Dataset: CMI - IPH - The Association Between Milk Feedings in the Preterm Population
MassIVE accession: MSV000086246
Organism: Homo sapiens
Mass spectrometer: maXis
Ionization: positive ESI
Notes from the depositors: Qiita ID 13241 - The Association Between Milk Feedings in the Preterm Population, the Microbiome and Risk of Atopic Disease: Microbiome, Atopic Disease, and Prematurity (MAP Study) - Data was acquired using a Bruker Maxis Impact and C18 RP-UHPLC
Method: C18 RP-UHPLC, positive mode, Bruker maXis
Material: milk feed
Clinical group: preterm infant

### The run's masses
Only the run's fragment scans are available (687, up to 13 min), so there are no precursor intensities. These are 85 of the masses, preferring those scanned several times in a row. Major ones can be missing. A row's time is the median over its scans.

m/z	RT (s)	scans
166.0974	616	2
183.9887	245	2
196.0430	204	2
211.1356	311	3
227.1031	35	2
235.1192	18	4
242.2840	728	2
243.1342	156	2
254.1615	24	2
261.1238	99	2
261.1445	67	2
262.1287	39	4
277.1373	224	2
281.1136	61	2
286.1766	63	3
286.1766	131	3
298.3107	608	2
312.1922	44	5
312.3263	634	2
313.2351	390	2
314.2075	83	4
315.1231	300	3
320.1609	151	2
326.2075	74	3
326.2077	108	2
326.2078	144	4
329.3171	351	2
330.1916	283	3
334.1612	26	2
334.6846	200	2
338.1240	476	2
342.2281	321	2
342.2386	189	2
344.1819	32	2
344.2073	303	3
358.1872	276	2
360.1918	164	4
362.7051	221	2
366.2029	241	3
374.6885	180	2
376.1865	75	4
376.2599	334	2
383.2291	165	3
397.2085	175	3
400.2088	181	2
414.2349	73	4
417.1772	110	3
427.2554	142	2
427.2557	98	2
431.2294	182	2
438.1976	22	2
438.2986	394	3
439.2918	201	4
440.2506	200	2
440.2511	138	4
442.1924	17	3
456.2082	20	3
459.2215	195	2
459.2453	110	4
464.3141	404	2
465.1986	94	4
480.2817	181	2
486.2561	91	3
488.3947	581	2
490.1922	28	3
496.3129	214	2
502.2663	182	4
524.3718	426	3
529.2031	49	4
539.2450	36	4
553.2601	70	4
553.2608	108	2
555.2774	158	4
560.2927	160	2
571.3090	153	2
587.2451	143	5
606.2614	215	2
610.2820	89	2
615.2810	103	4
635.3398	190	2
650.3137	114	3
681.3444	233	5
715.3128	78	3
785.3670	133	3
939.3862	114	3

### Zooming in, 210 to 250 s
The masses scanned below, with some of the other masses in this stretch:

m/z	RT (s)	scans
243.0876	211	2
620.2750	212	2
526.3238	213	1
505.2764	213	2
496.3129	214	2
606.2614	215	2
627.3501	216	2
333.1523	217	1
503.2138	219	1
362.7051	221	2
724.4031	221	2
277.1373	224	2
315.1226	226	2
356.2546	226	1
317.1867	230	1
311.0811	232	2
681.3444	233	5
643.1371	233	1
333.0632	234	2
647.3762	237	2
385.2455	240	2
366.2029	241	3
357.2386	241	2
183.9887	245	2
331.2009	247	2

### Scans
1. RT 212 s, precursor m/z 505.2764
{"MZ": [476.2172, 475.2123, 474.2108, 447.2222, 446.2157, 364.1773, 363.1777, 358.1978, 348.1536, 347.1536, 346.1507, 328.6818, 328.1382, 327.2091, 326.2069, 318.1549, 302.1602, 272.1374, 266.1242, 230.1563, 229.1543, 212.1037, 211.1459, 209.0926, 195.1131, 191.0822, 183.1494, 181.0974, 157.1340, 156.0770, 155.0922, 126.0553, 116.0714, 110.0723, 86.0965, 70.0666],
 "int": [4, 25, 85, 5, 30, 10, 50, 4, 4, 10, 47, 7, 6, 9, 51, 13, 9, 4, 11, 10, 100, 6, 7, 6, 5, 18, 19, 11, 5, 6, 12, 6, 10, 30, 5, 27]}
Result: By mass alone: 156.0770 C6H10N3O2+, 126.0553 C6H8NO2+, 116.0714 C5H10NO2+.

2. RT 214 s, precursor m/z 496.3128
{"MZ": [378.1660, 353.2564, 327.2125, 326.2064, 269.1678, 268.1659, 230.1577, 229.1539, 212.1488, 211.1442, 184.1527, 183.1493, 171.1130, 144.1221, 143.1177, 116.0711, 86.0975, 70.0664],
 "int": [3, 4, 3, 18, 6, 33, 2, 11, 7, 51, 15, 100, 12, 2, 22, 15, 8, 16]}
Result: C24H42N5O6+; most likely C24H41N5O6 as [M+H]+. No structure assigned. Class: Polypeptides.
Annotated peaks: 86.0975 C5H12N+ | 116.0711 C5H10NO2+ | 143.1177 C7H15N2O+ | 171.1130 C8H15N2O2+ | 183.1493 C10H19N2O+ | 211.1442 C11H19N2O2+ | 268.1659 C13H22N3O3+

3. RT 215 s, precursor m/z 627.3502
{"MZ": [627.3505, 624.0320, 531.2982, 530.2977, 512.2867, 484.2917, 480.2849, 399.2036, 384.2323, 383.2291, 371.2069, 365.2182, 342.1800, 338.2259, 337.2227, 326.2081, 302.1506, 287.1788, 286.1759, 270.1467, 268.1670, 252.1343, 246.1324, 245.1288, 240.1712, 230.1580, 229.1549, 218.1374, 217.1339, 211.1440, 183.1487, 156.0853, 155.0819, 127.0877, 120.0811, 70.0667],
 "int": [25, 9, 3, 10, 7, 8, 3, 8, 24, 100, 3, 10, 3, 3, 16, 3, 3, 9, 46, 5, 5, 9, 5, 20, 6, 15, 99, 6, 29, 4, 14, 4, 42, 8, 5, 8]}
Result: Likely Isoleucine, L-prolyl-phenylalanyl-prolylglycyl-prolyl-, CCC(C)C(NC(=O)C1CCCN1C(=O)CNC(=O)C1CCCN1C(=O)C(Cc1ccccc1)NC(=O)C1CCCN1)C(=O)O or a close isomer (C32H46N6O7, [M+H]+). Class: Polypeptides.
Annotated peaks: 120.0811 C8H10N+ | 127.0877 C6H11N2O+ | 155.0819 C7H11N2O2+ | 217.1339 C13H17N2O+ | 229.1549 C11H21N2O3+ | 240.1712 C12H22N3O2+ | 245.1288 C14H17N2O2+ | 252.1343 C12H18N3O3+ | 268.1670 C13H22N3O3+ | 337.2227 C16H33O7+ | 365.2182 C18H29N4O4+ | 383.2291 C18H31N4O5+ | 399.2036 C21H27N4O4+ | 484.2917 C26H38N5O4+ | 512.2867 C27H38N5O5+ | 530.2977 C27H40N5O6+ | 627.3505 C32H47N6O7+ precursor

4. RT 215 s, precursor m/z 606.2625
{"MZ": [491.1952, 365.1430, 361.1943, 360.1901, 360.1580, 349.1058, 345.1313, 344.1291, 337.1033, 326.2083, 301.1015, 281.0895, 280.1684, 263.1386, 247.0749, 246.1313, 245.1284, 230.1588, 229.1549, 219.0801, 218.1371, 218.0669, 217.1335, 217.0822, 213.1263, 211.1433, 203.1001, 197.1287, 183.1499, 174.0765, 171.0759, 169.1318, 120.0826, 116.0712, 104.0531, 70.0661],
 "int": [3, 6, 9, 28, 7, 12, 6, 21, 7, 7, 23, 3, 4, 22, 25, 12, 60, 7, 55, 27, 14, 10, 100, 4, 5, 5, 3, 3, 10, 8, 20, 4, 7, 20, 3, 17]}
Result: C28H40N5O8S+; most likely C28H39N5O8S as [M+H]+. No structure assigned.
Annotated peaks: 70.0661 C4H8N+ | 116.0712 C5H10NO2+ | 174.0765 C7H12NO4+ | 183.1499 C10H19N2O+ | 217.1335 C13H17N2O+ | 229.1549 C11H21N2O3+ | 245.1284 C14H17N2O2+ | 247.0749 C9H15N2O4S+ | 263.1386 C12H17N5O2+• | 326.2083 C16H28N3O4+ | 337.1033 C15H17N2O7+ | 344.1291 C14H22N3O5S+ | 349.1058 C11H19N5O6S+• | 360.1901 C16H28N2O7+•
Structure candidates for C28H39N5O8S [M+H]+, most likely first: 19% CSCCC(NC(=O)C(N)CC(=O)O)C(=O)N1CCCC1C(=O)NC(Cc1ccccc1)C(=O)N1CCCC1C(=O)O (in silico) | 3% CSCCC(N)C(=O)NC(CC(=O)O)C(=O)N1CCCC1C(=O)NC(Cc1ccccc1)C(=O)N1CCCC1C(=O)O (in silico) | 78% none of these

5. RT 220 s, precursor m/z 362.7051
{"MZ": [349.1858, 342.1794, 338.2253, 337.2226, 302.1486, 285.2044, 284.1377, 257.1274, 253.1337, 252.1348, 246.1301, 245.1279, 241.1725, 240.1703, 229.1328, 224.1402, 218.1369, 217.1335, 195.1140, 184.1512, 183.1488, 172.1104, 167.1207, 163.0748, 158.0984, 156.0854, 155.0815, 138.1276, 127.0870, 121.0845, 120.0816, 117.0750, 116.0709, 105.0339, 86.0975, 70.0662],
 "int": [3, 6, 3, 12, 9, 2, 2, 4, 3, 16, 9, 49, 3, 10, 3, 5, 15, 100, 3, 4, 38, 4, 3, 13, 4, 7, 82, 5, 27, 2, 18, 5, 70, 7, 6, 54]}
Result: By mass alone: 155.0815 C7H11N2O2+, 127.0870 C6H11N2O+, 120.0816 C8H10N+, 116.0709 C5H10NO2+. Often a marker: 120.0816 (phenylalanine immonium); isomers are possible.

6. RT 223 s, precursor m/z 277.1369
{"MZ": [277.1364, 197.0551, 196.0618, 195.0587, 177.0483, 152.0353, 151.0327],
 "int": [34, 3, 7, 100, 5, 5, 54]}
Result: C15H21N2OS+; most likely C15H20N2OS as [M+H]+. No structure assigned.
Annotated peaks: 151.0327 C7H7N2S+ | 177.0483 C9H9N2S+ | 195.0587 C9H11N2OS+ | 277.1364 C15H21N2OS+ precursor
Structure candidates for C15H20N2OS [M+H]+, most likely first: 36% 2-(2-cyclohexylsulfanylbenzimidazol-1-yl)ethanol, OCCn1c(SC2CCCCC2)nc2ccccc21 | 64% none of these

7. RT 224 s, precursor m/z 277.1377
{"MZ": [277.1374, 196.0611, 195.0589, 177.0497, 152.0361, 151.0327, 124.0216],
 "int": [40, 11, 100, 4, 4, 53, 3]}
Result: C15H21N2OS+; most likely C15H20N2OS as [M+H]+. No structure assigned.
Annotated peaks: 151.0327 C7H7N2S+ | 195.0589 C9H11N2OS+ | 277.1374 C15H21N2OS+ precursor
Structure candidates for C15H20N2OS [M+H]+, most likely first: 36% 2-(2-cyclohexylsulfanylbenzimidazol-1-yl)ethanol, OCCn1c(SC2CCCCC2)nc2ccccc21 | 64% none of these

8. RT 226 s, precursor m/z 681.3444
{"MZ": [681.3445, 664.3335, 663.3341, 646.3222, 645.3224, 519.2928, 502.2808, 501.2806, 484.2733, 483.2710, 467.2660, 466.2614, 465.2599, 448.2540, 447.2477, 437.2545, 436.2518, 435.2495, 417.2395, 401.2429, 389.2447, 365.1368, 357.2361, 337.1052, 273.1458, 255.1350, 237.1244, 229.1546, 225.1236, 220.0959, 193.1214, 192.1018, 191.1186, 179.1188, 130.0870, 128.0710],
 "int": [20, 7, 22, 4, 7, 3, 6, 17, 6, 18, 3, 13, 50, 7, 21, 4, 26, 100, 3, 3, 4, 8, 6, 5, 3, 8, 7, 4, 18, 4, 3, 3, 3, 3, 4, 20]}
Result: Mass differences fit H2O to 663.3341, C6H12O6 to 501.2806. By mass alone: 128.0710 C6H10NO2+.

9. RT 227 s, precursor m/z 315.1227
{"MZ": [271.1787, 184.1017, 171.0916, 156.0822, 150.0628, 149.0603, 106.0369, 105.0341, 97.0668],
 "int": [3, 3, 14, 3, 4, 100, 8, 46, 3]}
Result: Likely Diethylene glycol dibenzoate, O=C(OCCOCCOC(=O)c1ccccc1)c1ccccc1 (C18H18O5, [M+H]+).
Annotated peaks: 105.0341 C7H5O+ benzoyl | 149.0603 C9H9O2+ (*CCOC(=O)c1ccccc1)
Structure candidates for C18H18O5 [M+H]+, most likely first: 82% Diethylene glycol dibenzoate, O=C(OCCOCCOC(=O)c1ccccc1)c1ccccc1 | 18% none of these

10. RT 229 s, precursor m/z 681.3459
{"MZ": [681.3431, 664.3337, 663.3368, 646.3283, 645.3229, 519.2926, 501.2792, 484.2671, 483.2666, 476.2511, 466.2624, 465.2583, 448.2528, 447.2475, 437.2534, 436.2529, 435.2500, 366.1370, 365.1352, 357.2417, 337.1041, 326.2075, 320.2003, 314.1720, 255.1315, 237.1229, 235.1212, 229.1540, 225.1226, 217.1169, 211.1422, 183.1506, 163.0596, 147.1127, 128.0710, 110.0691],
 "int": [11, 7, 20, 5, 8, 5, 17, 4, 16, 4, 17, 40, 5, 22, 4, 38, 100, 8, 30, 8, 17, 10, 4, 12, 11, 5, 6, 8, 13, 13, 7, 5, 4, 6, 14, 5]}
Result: Mass differences fit H2O to 663.3368. By mass alone: 147.1127 C6H15N2O2+, 128.0710 C6H10NO2+.

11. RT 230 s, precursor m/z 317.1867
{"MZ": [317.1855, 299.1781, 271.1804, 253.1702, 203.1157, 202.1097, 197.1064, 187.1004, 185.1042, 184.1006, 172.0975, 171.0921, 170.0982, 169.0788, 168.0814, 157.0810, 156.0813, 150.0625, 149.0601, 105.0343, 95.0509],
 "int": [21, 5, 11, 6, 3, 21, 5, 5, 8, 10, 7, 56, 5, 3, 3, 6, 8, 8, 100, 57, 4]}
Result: Best ion formula, uncertain: C18H25N2O3+.
Annotated peaks: 105.0343 C7H5O+ | 149.0601 C9H9O2+ | 156.0813 C11H10N+ | 171.0921 C11H11N2+ | 202.1097 C12H14N2O+• | 253.1702 C17H21N2+ | 271.1804 C17H23N2O+ | 317.1855 C18H25N2O3+ precursor

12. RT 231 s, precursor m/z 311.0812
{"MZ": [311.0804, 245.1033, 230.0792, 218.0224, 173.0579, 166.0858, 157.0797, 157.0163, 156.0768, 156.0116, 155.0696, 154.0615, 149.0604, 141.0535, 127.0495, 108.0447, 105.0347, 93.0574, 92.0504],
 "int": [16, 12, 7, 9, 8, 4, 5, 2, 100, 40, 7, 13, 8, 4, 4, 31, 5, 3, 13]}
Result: Likely Sulfadimethoxine, COc1cc(NS(=O)(=O)c2ccc(N)cc2)nc(OC)n1 (C12H14N4O4S, [M+H]+). Class: Benzene and substituted derivatives.
Annotated peaks: 92.0504 C6H6N+ (*c1ccc(N)cc1) | 105.0347 C7H5O+ | 108.0447 C6H6NO+ | 149.0604 C9H9O2+ | 154.0615 C6H8N3O2+ (*Nc1cc(OC)nc(OC)n1) | 156.0116 C6H6NO2S+ (*S(=O)(=O)c1ccc(N)cc1) | 156.0768 C6H10N3O2+ (*Nc1cc(OC)nc(OC)n1) | 245.1033 C12H13N4O2+ | 311.0804 C12H15N4O4S+ precursor
Structure candidates for C12H14N4O4S [M+H]+, most likely first: 78% Sulfadimethoxine, COc1cc(NS(=O)(=O)c2ccc(N)cc2)nc(OC)n1 | 9% sulphamoprine, COc1cc(OC)nc(NS(=O)(=O)c2ccc(N)cc2)n1 | 5% Sulfadoxine, COc1ncnc(NS(=O)(=O)c2ccc(N)cc2)c1OC | 8% none of these

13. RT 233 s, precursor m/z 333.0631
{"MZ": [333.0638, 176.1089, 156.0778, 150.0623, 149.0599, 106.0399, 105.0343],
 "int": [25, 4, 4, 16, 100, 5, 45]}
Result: Elutes with scan 12, and together they fit one molecule, C12H14N4O4S, as [M+H]+ there and [M+Na]+ here. Likely Sulfadimethoxine, COc1cc(NS(=O)(=O)c2ccc(N)cc2)nc(OC)n1 (C12H14N4O4S, [M+Na]+). Class: Benzene and substituted derivatives. Another ion of the same compound would help confirm this.
Annotated peaks: 105.0343 C7H5O+ | 149.0599 C9H9O2+ | 333.0638 C12H14N4NaO4S+ precursor

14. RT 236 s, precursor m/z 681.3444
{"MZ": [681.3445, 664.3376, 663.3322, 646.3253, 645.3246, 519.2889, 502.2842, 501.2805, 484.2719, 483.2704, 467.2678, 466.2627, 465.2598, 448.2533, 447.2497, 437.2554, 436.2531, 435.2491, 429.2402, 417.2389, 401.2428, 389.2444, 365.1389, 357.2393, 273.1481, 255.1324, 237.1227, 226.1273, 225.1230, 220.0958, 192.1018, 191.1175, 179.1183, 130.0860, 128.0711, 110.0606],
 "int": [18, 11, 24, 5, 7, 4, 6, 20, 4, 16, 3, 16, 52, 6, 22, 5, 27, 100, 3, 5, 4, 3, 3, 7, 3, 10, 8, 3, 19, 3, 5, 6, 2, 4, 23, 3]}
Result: Mass differences fit C6H12O6 to 501.2805. By mass alone: 128.0711 C6H10NO2+.

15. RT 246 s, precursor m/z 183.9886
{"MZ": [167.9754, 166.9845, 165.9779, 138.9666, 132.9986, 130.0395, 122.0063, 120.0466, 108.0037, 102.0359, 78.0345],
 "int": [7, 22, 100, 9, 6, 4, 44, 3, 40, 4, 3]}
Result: [M+H]+ of C7H5NOS2; best candidate, uncertain: 2-hydroxysulfanyl-1,3-benzothiazole, OSc1nc2ccccc2s1.
Annotated peaks: 108.0037 C6H4S+• | 122.0063 C6H4NS+ | 165.9779 C7H4NS2+
Structure candidates for C7H5NOS2 [M+H]+, most likely first: 60% 2-hydroxysulfanyl-1,3-benzothiazole, OSc1nc2ccccc2s1 | 40% none of these

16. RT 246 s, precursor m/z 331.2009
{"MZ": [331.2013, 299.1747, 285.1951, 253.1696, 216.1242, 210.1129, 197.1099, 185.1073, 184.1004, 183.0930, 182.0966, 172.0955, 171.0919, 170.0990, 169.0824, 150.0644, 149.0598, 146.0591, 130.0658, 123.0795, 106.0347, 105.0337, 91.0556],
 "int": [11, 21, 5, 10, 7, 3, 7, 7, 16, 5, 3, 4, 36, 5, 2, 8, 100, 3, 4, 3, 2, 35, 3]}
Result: Tentative formulas, best first: C19H27N2O3+ 0.66. The first would be C19H26N2O3 as [M+H]+. If C19H27N2O3+: fragment formulas: 185.1073 C12H13N2+, 183.0930 C12H11N2+, 171.0919 C11H11N2+, 149.0598 C9H9O2+, 105.0337 C7H5O+. Mass differences fit CH4O to 299.1747.

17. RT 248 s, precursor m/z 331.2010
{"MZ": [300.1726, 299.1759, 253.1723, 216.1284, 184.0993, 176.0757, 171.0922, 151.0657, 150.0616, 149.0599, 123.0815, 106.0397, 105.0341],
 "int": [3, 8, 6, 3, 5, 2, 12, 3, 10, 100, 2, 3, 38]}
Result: Tentative formulas, best first: C19H27N2O3+ 0.39; C15H33NaO4P+ 0.20. By mass alone: 171.0922 C11H11N2+.

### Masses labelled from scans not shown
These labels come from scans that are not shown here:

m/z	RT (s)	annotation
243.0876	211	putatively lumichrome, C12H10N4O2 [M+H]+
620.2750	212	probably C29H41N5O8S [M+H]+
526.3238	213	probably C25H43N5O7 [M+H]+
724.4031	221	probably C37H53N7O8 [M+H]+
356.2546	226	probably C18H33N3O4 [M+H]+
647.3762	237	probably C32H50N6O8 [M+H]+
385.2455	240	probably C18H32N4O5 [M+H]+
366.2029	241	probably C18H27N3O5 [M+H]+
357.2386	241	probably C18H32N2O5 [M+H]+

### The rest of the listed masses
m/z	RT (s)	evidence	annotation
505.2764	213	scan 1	not assigned
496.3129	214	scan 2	probably C24H41N5O6 [M+H]+
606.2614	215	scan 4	probably C28H39N5O8S [M+H]+
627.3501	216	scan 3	likely Isoleucine, L-prolyl-phenylalanyl-prolylglycyl-prolyl- or an isomer, C32H46N6O7 [M+H]+
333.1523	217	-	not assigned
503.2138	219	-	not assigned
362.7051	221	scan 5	not assigned
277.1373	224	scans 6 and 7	probably C15H20N2OS [M+H]+
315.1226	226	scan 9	likely Diethylene glycol dibenzoate, C18H18O5 [M+H]+, usually a lab contaminant
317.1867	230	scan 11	tentatively C18H25N2O3+
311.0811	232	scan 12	likely Sulfadimethoxine, C12H14N4O4S [M+H]+, often an added standard
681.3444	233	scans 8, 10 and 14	not assigned
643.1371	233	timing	probably [2M+Na]+ of the molecule that gives 311.0811 (likely Sulfadimethoxine), often an added standard
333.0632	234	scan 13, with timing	probably [M+Na]+ of the molecule that gives 311.0811 (likely Sulfadimethoxine), often an added standard
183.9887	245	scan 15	tentatively 2-hydroxysulfanyl-1,3-benzothiazole, C7H5NOS2 [M+H]+, usually a lab contaminant
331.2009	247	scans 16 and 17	not assigned

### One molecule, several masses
- At 232 s, 3 masses probably come from one molecule, likely Sulfadimethoxine (C12H14N4O4S), often an added standard: 311.0811 [M+H]+, 333.0632 [M+Na]+ and 643.1371 [2M+Na]+.